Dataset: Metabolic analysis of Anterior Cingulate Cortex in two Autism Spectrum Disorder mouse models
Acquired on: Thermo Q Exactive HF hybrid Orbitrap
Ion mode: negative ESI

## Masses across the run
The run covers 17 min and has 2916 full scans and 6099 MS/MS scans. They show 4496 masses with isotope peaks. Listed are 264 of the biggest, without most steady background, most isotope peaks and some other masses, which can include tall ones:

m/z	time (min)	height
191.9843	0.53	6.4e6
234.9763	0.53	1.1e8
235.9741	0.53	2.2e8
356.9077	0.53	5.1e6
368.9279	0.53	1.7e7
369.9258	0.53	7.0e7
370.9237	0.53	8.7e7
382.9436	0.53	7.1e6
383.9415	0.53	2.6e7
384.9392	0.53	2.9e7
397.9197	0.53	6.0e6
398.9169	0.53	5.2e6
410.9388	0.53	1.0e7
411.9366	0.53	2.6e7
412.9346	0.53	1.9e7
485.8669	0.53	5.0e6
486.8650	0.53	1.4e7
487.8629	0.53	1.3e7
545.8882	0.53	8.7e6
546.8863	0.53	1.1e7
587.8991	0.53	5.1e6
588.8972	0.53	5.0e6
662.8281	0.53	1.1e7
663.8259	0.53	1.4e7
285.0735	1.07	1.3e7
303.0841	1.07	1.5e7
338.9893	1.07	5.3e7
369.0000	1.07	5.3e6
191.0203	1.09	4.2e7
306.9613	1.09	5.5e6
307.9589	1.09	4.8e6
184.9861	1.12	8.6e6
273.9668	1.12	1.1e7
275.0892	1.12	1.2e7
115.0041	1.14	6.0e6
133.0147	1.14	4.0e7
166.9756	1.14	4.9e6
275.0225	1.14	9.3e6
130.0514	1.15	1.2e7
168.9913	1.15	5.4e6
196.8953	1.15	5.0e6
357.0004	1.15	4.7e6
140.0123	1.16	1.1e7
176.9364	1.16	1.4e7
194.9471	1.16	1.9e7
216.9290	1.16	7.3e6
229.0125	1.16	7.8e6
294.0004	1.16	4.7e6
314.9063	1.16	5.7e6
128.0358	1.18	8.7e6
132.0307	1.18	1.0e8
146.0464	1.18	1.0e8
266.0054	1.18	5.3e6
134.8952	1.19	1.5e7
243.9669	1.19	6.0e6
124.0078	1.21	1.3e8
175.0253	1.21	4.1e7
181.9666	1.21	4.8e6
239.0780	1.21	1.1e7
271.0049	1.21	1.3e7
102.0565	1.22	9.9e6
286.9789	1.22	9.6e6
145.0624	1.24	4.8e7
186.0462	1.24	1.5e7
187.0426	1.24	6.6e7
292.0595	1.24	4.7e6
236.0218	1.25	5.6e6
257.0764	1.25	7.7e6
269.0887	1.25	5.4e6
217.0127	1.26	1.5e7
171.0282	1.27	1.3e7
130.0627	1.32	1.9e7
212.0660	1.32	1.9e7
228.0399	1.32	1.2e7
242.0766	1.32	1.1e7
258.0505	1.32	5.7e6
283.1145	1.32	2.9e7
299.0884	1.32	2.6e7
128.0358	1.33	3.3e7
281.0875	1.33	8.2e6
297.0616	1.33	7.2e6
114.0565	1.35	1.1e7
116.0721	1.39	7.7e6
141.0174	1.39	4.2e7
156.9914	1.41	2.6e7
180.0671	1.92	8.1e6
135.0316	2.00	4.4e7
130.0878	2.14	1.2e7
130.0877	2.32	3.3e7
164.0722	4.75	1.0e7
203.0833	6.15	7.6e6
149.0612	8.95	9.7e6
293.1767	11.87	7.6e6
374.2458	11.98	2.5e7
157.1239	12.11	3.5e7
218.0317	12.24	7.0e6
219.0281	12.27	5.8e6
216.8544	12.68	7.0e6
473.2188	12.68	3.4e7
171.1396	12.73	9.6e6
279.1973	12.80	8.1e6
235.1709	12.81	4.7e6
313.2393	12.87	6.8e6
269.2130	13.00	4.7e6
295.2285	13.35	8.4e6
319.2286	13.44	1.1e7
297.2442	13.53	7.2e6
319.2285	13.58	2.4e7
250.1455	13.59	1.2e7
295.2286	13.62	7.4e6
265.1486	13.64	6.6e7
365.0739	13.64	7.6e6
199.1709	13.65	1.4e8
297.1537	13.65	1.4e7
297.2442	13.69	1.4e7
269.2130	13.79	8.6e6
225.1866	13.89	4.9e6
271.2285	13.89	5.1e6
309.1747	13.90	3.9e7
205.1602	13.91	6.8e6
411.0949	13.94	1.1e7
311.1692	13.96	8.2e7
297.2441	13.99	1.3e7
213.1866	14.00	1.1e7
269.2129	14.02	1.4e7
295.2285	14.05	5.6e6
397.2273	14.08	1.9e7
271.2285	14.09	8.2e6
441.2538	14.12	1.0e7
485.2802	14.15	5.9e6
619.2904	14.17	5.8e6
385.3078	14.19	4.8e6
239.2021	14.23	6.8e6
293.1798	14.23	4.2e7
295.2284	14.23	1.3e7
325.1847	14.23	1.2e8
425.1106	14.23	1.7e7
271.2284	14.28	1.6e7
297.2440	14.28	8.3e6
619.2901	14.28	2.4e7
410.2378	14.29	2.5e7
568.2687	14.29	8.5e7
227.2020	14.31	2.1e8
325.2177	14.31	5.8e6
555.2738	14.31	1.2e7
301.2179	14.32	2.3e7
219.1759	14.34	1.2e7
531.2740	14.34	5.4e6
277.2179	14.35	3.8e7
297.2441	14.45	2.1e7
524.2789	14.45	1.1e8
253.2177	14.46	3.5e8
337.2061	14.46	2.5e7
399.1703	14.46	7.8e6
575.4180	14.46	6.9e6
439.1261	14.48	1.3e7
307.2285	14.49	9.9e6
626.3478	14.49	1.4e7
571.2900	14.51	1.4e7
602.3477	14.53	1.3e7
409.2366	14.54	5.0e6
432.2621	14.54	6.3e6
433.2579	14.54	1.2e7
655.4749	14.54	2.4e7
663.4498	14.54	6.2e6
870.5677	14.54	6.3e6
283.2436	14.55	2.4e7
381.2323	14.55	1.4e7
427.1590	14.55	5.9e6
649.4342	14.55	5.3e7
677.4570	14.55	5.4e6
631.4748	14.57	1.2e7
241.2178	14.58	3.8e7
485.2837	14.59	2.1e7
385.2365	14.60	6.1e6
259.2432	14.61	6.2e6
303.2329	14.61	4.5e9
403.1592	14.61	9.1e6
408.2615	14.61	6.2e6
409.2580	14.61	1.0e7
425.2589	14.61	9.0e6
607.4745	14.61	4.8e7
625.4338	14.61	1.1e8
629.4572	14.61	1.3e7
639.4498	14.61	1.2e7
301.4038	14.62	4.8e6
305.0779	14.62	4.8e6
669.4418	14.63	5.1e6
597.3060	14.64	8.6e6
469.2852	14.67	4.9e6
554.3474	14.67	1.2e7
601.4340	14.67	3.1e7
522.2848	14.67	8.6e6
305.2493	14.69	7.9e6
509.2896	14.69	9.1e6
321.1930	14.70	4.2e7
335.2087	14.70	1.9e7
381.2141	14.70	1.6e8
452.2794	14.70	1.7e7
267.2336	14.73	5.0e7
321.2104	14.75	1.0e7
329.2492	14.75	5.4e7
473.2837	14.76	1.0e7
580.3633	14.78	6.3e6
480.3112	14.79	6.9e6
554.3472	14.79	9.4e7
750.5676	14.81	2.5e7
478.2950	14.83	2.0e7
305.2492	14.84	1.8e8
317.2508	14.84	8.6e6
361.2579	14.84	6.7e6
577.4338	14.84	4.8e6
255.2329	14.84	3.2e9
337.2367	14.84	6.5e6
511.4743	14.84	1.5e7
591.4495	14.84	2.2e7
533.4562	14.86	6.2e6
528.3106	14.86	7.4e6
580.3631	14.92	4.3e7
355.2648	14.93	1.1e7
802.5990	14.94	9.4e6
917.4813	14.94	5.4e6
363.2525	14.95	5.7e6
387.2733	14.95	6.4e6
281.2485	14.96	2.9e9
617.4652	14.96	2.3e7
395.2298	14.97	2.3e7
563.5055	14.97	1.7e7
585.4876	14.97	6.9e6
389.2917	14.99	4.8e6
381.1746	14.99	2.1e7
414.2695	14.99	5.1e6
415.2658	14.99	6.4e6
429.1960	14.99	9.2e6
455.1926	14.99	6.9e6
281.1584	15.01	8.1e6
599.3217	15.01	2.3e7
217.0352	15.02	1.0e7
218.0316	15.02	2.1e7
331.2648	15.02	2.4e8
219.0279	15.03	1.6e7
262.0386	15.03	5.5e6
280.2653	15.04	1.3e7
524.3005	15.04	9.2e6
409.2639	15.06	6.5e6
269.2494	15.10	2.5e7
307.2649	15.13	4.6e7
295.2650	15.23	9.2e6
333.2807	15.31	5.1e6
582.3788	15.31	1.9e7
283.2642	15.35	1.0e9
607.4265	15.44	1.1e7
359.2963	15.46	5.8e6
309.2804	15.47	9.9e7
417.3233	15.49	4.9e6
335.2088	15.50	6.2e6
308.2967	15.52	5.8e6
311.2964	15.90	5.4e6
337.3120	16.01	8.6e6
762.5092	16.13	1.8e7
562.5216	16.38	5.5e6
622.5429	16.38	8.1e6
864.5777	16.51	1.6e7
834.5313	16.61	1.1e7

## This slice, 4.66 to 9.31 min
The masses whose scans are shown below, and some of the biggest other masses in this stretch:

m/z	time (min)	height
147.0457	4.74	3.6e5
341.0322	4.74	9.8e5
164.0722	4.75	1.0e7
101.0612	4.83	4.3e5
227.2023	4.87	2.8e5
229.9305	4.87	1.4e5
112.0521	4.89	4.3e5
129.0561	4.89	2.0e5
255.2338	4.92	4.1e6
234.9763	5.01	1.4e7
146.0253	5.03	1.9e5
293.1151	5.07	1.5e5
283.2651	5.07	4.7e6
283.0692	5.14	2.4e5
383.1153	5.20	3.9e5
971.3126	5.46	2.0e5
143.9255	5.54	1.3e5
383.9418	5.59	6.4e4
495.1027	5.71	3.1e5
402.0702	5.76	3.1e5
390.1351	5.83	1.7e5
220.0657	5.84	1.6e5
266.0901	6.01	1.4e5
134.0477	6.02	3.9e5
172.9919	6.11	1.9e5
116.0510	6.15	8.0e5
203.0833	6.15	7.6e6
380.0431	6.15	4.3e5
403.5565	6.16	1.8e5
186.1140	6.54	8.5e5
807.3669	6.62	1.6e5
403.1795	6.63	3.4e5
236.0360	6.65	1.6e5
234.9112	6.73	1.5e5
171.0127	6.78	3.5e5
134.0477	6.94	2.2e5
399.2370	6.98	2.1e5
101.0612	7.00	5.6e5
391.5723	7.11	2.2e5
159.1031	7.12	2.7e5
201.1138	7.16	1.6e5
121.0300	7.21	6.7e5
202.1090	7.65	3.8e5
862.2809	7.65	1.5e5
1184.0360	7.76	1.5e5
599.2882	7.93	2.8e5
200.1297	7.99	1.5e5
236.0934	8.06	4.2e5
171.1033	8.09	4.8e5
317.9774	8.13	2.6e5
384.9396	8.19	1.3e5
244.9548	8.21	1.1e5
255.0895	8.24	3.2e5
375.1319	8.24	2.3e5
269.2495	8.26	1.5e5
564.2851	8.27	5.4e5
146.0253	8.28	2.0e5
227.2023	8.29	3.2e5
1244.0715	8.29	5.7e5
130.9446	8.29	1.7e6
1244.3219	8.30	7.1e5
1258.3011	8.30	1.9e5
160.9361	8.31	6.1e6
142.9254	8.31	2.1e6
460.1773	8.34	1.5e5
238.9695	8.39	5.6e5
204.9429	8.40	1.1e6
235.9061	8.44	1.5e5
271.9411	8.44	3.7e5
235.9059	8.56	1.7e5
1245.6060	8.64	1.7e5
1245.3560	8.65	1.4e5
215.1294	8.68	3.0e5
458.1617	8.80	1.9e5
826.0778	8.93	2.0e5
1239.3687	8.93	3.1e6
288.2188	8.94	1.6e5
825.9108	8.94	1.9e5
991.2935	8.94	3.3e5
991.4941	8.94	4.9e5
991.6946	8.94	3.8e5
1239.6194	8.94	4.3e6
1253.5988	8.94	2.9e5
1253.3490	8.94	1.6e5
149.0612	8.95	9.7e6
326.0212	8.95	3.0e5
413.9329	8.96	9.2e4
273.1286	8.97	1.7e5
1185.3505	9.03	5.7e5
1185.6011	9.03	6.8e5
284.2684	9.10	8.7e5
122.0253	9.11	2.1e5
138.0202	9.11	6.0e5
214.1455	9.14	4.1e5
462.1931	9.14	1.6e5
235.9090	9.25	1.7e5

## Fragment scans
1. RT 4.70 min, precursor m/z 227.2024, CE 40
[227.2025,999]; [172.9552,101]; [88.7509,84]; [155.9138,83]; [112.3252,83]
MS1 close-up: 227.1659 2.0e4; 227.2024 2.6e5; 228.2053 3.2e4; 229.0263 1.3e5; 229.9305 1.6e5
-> Best ion formula, uncertain: C14H27O2-. This scan alone may not settle the call.

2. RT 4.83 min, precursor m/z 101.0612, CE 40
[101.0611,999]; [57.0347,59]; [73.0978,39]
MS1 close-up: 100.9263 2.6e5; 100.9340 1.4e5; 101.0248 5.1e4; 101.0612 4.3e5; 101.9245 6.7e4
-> C5H9O2-; most likely C5H10O2 as [M-H]-. No structure assigned. This scan alone may not settle the call. Confidence 0.88. The spectrum may be mixed.
Peaks:
  101.0611: C5H9O2- (precursor)
  57.0347: C3H5O- (loss of C2H4O)
Candidates for C5H10O2 [M-H]-, with the chance of each:
  isovalerate, CC(C)CC(=O)O, p=0.10
  2-methylbutanoate, CCC(C)C(=O)O, p=0.03
  Pivalic acid, CC(C)(C)C(=O)O, p=0.03
  something else, p=0.84

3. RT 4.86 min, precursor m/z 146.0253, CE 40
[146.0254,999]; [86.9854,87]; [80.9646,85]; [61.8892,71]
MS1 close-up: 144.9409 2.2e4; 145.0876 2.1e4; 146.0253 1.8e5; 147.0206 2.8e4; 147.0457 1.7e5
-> Best ion formula, uncertain: C8H4NO2-.

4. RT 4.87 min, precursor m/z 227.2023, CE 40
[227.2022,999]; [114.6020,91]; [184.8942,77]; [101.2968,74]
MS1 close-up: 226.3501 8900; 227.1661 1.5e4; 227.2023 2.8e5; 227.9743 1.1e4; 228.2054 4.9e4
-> Best ion formula, uncertain: C14H27O2-. This scan alone may not settle the call.

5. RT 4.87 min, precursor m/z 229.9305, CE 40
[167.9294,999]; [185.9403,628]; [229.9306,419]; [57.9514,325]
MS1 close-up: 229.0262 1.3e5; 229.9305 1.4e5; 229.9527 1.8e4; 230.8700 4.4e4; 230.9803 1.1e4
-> Likely inorganic or metal-containing ion. This scan alone may not settle the call. Confidence 0.78.

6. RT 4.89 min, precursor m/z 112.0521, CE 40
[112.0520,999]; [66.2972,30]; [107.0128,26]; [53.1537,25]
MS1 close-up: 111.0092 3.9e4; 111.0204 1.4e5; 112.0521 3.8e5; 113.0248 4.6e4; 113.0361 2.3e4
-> Best ion formula, uncertain: C4H6N3O-. This scan alone may not settle the call.

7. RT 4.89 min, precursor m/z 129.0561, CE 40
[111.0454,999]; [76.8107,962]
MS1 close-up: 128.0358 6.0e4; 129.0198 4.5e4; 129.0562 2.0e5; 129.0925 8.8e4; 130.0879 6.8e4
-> Composition C6H9O3-; not identified further. This scan alone may not settle the call. Confidence 0.98.
Peaks:
  111.0454: C6H7O2- (loss of H2O)

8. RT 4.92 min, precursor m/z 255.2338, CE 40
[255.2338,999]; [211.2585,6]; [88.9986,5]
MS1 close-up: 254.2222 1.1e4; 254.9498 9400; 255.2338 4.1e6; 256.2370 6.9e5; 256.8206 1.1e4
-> Best ion formula, uncertain: C16H31O2-. This scan alone may not settle the call.

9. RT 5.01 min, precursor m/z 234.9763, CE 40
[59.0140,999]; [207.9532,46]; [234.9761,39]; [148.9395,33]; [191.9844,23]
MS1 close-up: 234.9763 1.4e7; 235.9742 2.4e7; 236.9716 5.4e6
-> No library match. Tentative formulas, best first: C6H4ClN2O6-, score 0.11.

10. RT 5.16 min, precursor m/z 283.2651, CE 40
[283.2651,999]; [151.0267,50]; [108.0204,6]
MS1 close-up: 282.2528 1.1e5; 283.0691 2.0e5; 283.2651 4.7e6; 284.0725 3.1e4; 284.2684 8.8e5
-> Best ion formula, uncertain: C18H35O2-.

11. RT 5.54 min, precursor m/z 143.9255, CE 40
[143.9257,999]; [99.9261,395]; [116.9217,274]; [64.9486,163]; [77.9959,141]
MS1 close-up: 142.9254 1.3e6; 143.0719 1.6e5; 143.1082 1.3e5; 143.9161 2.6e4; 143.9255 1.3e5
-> Likely inorganic or metal-containing ion. Confidence 0.65.

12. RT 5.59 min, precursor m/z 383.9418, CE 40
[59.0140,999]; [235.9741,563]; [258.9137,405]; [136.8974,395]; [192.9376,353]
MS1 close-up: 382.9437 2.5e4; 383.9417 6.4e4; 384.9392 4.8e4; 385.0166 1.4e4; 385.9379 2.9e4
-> Likely inorganic or metal-containing ion. Confidence 0.65.

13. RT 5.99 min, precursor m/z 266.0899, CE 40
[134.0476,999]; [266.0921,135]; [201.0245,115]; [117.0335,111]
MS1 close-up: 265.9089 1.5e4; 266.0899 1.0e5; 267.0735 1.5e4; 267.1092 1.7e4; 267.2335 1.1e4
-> Tentatively Adenosine, Nc1ncnc2c1ncn2C1OC(CO)C(O)C1O or a related isomer (C10H13N5O4, [M-H]-). Confidence 0.52.
Peaks:
  266.0921: C10H12N5O4- (precursor)
  134.0476: C5H4N5- (loss of C5H8O4)
Candidates for C10H13N5O4 [M-H]-, with the chance of each:
  Adenosine, Nc1ncnc2c1ncn2C1OC(CO)C(O)C1O, p=0.38
  2-(hydroxymethyl)-5-(2-imino-1H-purin-9-yl)oxolane-3,4-diol, N=c1nc2c(c[nH]1)ncn2C1OC(CO)C(O)C1O, p=0.08
  Nc1nncc2c1ncn2C1OC(CO)C(O)C1O, p=0.05
  something else, p=0.49

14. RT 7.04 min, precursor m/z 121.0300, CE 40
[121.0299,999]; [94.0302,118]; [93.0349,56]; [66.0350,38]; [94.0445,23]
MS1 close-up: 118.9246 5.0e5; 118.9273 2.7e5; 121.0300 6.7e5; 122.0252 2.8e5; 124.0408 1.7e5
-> C7H5O2-; most likely C7H6O2 as [M-H]-. No structure assigned.

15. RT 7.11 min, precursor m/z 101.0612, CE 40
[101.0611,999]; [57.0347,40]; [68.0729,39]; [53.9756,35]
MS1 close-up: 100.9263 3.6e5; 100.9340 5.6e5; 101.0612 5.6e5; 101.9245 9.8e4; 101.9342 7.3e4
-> C5H9O2-; most likely C5H10O2 as [M-H]-. No structure assigned. The spectrum may be mixed.

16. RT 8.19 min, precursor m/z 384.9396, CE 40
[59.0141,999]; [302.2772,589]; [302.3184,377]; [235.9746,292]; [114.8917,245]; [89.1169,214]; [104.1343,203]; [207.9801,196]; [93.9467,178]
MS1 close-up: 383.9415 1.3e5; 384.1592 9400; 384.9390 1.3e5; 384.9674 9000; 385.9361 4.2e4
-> Likely inorganic or metal-containing ion. This scan alone may not settle the call. Confidence 0.78.

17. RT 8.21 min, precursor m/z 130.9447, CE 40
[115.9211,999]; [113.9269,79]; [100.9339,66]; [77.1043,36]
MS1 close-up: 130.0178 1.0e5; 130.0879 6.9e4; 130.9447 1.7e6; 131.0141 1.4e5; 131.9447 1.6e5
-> Likely inorganic or metal-containing ion. Confidence 0.80.

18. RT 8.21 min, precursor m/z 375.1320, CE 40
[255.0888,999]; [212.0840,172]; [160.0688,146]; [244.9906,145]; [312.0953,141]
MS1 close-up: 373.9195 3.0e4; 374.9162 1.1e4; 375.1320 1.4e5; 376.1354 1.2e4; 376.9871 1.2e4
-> Tentatively Riboflavin, Cc1cc2nc3c(=O)[nH]c(=O)nc-3n(CC(O)C(O)C(O)CO)c2cc1C (C17H20N4O6, [M-H]-). Confidence 0.63. Class: Pteridines and derivatives.
Peaks:
  212.0840: C12H10N3O- (loss of C5H9NO5)
Candidates for C17H20N4O6 [M-H]-, with the chance of each:
  Riboflavin, Cc1cc2nc3c(=O)[nH]c(=O)nc-3n(CC(O)C(O)C(O)CO)c2cc1C, p=0.63
  Cc1ccc2nc3c(=O)[nH]c(=O)nc-3n(CC(O)C(O)C(O)CO)c2c1C, p=0.07
  Cc1cc2nc3[nH]c(=O)n(CC(O)C(O)C(O)CO)c(=O)c3nc2cc1C, p=0.06
  Cc1ccc2c(nc3c(=O)[nH]c(=O)nc-3n2CC(O)C(O)C(O)CO)c1C, p=0.04
  something else, p=0.20

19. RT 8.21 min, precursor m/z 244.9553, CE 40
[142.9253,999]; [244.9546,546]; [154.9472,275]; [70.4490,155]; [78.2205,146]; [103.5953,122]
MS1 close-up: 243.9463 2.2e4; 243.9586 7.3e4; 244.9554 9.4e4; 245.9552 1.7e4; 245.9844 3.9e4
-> Likely inorganic or metal-containing ion. This scan alone may not settle the call. Confidence 0.77.

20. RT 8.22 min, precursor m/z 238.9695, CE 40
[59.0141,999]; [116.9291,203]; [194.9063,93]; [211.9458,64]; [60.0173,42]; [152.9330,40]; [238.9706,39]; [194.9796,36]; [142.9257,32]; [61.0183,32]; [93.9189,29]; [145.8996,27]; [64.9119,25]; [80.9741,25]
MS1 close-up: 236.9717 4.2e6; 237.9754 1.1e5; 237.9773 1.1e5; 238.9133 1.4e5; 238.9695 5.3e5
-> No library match. Tentative formulas, best first: C6H7O6S2-, score 0.56. Top candidate: [M-H]- of C6H8O6S2. Under C6H7O6S2-: peaks explained: 152.9330 C2HO4S2-, 59.0141 C2H3O2-.

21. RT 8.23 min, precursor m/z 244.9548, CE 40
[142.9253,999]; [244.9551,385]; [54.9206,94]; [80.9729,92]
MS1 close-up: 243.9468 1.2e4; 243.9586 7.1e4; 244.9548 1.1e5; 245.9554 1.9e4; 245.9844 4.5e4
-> Likely inorganic or metal-containing ion. This scan alone may not settle the call. Confidence 0.78.

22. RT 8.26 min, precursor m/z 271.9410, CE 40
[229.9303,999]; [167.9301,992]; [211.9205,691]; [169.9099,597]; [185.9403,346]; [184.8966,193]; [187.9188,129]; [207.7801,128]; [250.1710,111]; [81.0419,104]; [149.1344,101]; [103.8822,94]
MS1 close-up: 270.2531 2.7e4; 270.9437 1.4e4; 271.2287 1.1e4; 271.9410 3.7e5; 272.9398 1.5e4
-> Likely inorganic or metal-containing ion. Confidence 0.80.

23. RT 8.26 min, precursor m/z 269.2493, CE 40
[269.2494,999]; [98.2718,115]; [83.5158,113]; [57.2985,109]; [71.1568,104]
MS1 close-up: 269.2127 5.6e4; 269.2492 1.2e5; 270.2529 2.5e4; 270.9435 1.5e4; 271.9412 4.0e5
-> Best ion formula, uncertain: C17H33O2-. This scan alone may not settle the call.

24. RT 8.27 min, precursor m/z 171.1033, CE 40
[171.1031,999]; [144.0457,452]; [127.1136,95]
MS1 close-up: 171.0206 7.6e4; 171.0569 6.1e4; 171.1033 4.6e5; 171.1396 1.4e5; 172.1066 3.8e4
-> Composition C9H15O3-; not identified further. This scan alone may not settle the call.

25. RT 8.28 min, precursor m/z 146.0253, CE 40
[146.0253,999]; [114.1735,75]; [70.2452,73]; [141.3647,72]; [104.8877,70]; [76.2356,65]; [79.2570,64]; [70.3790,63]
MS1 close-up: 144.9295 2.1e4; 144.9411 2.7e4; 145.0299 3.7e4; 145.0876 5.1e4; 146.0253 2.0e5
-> Best ion formula, uncertain: C8H4NO2-. This scan alone may not settle the call.

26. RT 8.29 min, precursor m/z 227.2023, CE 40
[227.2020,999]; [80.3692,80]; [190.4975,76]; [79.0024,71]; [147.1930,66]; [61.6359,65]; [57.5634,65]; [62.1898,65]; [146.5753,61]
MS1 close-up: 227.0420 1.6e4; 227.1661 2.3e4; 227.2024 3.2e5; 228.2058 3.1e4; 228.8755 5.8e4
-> Best ion formula, uncertain: C14H27O2-. This scan alone may not settle the call.

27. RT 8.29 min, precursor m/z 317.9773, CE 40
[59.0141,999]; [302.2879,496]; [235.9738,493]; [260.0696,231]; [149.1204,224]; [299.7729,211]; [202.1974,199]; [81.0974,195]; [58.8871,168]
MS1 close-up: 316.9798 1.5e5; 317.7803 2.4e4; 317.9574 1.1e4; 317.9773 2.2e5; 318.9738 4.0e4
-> Probably not a sample metabolite as such: salt cluster ion, C6H11NO8PNaK-. Confidence 0.83.

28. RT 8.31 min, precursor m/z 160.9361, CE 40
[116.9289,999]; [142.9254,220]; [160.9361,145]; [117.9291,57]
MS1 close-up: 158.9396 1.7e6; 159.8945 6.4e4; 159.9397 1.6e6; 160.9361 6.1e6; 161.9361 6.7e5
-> Likely inorganic or metal-containing ion. Confidence 0.80.

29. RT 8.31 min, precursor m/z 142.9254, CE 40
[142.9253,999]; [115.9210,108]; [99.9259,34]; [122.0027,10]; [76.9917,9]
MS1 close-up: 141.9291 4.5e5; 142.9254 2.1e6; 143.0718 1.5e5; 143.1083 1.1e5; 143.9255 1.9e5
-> Best ion formula, uncertain: C3BrN2-. This scan alone may not settle the call.

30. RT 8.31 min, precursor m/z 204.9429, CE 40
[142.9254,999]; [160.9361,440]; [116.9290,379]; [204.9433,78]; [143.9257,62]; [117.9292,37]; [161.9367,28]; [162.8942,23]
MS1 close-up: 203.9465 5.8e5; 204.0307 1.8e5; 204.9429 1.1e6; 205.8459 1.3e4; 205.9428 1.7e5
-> Likely inorganic or metal-containing ion. Confidence 0.80.

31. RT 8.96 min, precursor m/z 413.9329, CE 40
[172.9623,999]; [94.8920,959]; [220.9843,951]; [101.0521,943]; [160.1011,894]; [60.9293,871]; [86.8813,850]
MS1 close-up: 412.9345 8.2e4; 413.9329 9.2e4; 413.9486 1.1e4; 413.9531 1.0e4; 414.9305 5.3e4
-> Likely inorganic or metal-containing ion. Confidence 0.65.

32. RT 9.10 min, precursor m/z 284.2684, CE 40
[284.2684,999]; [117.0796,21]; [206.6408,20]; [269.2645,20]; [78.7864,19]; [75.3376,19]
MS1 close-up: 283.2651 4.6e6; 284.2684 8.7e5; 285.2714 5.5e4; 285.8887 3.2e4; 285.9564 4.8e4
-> Best ion formula, uncertain: C18H35O2-. What was isolated is the M+1 isotope of that ion.

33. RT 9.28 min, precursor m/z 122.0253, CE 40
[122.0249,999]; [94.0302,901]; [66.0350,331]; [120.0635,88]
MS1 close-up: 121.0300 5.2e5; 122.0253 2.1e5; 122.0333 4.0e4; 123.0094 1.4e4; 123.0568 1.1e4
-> C6H4NO2-; most likely C6H5NO2 as [M-H]-. No structure assigned. Confidence 0.71.
Peaks:
  122.0249: C6H4NO2- (precursor)
  94.0302: C5H4NO- (loss of CO)
  66.0350: C4H4N- (loss of C2O2)
Candidates for C6H5NO2 [M-H]-, with the chance of each:
  3-Hydroxyisonicotinaldehyde, O=Cc1ccncc1O, p=0.07
  2-methylpyridine-3,4-dione, CC1=NC=CC(=O)C1=O, p=0.06
  something else, p=0.87

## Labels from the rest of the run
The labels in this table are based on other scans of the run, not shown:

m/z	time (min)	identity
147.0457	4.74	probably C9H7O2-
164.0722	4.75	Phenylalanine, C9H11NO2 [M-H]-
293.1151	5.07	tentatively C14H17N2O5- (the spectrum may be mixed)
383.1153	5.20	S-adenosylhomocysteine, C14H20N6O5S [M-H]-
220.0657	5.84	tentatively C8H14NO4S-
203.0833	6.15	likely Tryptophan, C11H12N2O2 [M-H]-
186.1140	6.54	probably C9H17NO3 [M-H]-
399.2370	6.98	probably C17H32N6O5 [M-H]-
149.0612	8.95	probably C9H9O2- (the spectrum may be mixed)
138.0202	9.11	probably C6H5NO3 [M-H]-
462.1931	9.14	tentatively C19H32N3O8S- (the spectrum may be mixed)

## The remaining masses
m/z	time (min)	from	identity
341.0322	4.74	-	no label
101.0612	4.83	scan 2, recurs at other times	probably C5H10O2 [M-H]- (the spectrum may be mixed) (perhaps background, or a peak's tail)
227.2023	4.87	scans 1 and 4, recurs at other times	tentatively C14H27O2- (perhaps background, or a peak's tail)
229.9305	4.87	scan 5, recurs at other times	probably an inorganic or metal-containing ion (perhaps background, or a peak's tail)
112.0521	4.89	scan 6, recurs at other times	tentatively C4H6N3O- (perhaps background, or a peak's tail)
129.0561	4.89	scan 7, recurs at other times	probably C6H9O3- (perhaps background, or a peak's tail)
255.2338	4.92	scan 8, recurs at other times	tentatively C16H31O2- (perhaps background, or a peak's tail)
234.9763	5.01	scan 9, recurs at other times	no label (perhaps background, or a peak's tail)
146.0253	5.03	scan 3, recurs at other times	tentatively C8H4NO2- (perhaps background, or a peak's tail)
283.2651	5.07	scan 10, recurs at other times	tentatively C18H35O2- (perhaps background, or a peak's tail)
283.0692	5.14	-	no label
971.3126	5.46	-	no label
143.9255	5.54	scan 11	probably an inorganic or metal-containing ion
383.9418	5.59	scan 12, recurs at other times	probably an inorganic or metal-containing ion (perhaps background, or a peak's tail)
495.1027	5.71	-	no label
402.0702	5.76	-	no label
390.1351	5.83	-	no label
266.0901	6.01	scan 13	tentatively Adenosine or an isomer, C10H13N5O4 [M-H]-
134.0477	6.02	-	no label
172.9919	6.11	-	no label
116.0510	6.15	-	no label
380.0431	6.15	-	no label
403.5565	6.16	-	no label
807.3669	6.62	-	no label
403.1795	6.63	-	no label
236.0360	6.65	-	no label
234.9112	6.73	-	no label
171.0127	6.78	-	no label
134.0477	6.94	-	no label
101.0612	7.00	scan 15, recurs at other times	probably C5H10O2 [M-H]- (the spectrum may be mixed) (perhaps background, or a peak's tail)
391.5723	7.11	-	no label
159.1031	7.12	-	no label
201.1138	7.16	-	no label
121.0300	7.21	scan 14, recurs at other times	probably C7H6O2 [M-H]- (perhaps background, or a peak's tail)
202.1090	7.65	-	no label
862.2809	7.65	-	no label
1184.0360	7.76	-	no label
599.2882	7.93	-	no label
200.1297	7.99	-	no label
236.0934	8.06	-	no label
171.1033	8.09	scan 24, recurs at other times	probably C9H15O3- (perhaps background, or a peak's tail)
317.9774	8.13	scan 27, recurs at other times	probably a salt cluster ion (perhaps background, or a peak's tail)
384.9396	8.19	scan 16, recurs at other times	probably an inorganic or metal-containing ion (perhaps background, or a peak's tail)
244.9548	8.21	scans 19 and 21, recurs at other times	probably an inorganic or metal-containing ion (perhaps background, or a peak's tail)
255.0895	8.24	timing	probably an in-source fragment of the molecule that gives 375.1319 (tentatively Riboflavin)
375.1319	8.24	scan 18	tentatively Riboflavin, C17H20N4O6 [M-H]-
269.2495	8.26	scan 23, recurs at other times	tentatively C17H33O2- (perhaps background, or a peak's tail)
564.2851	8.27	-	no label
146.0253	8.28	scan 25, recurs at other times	tentatively C8H4NO2- (perhaps background, or a peak's tail)
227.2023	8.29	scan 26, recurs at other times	tentatively C14H27O2- (perhaps background, or a peak's tail)
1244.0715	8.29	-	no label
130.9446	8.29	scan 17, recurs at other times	probably an inorganic or metal-containing ion (perhaps background, or a peak's tail)
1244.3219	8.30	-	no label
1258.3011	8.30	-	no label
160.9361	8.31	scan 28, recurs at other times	probably an inorganic or metal-containing ion (perhaps background, or a peak's tail)
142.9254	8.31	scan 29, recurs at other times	tentatively C3BrN2- (perhaps background, or a peak's tail)
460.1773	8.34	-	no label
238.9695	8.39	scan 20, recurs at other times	no label (perhaps background, or a peak's tail)
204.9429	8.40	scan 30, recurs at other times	probably an inorganic or metal-containing ion (perhaps background, or a peak's tail)
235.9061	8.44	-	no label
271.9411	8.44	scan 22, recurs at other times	probably an inorganic or metal-containing ion (perhaps background, or a peak's tail)
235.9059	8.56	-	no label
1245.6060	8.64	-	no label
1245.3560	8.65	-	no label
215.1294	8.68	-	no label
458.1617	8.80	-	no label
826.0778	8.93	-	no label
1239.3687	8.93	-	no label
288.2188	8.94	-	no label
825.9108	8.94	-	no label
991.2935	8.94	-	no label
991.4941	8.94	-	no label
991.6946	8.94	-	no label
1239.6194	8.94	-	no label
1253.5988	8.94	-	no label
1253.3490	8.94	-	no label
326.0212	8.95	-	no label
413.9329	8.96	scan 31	probably an inorganic or metal-containing ion
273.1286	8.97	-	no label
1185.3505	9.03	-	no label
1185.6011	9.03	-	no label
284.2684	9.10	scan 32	perhaps an isotope peak of C18H35O2-
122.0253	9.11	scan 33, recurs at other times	probably C6H5NO2 [M-H]- (perhaps background, or a peak's tail)
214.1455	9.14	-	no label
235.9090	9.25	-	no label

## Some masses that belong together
- At 8.24 min, 2 masses probably come from one molecule, tentatively Riboflavin (C17H20N4O6): 375.1319 [M-H]- and 255.0895 fragment.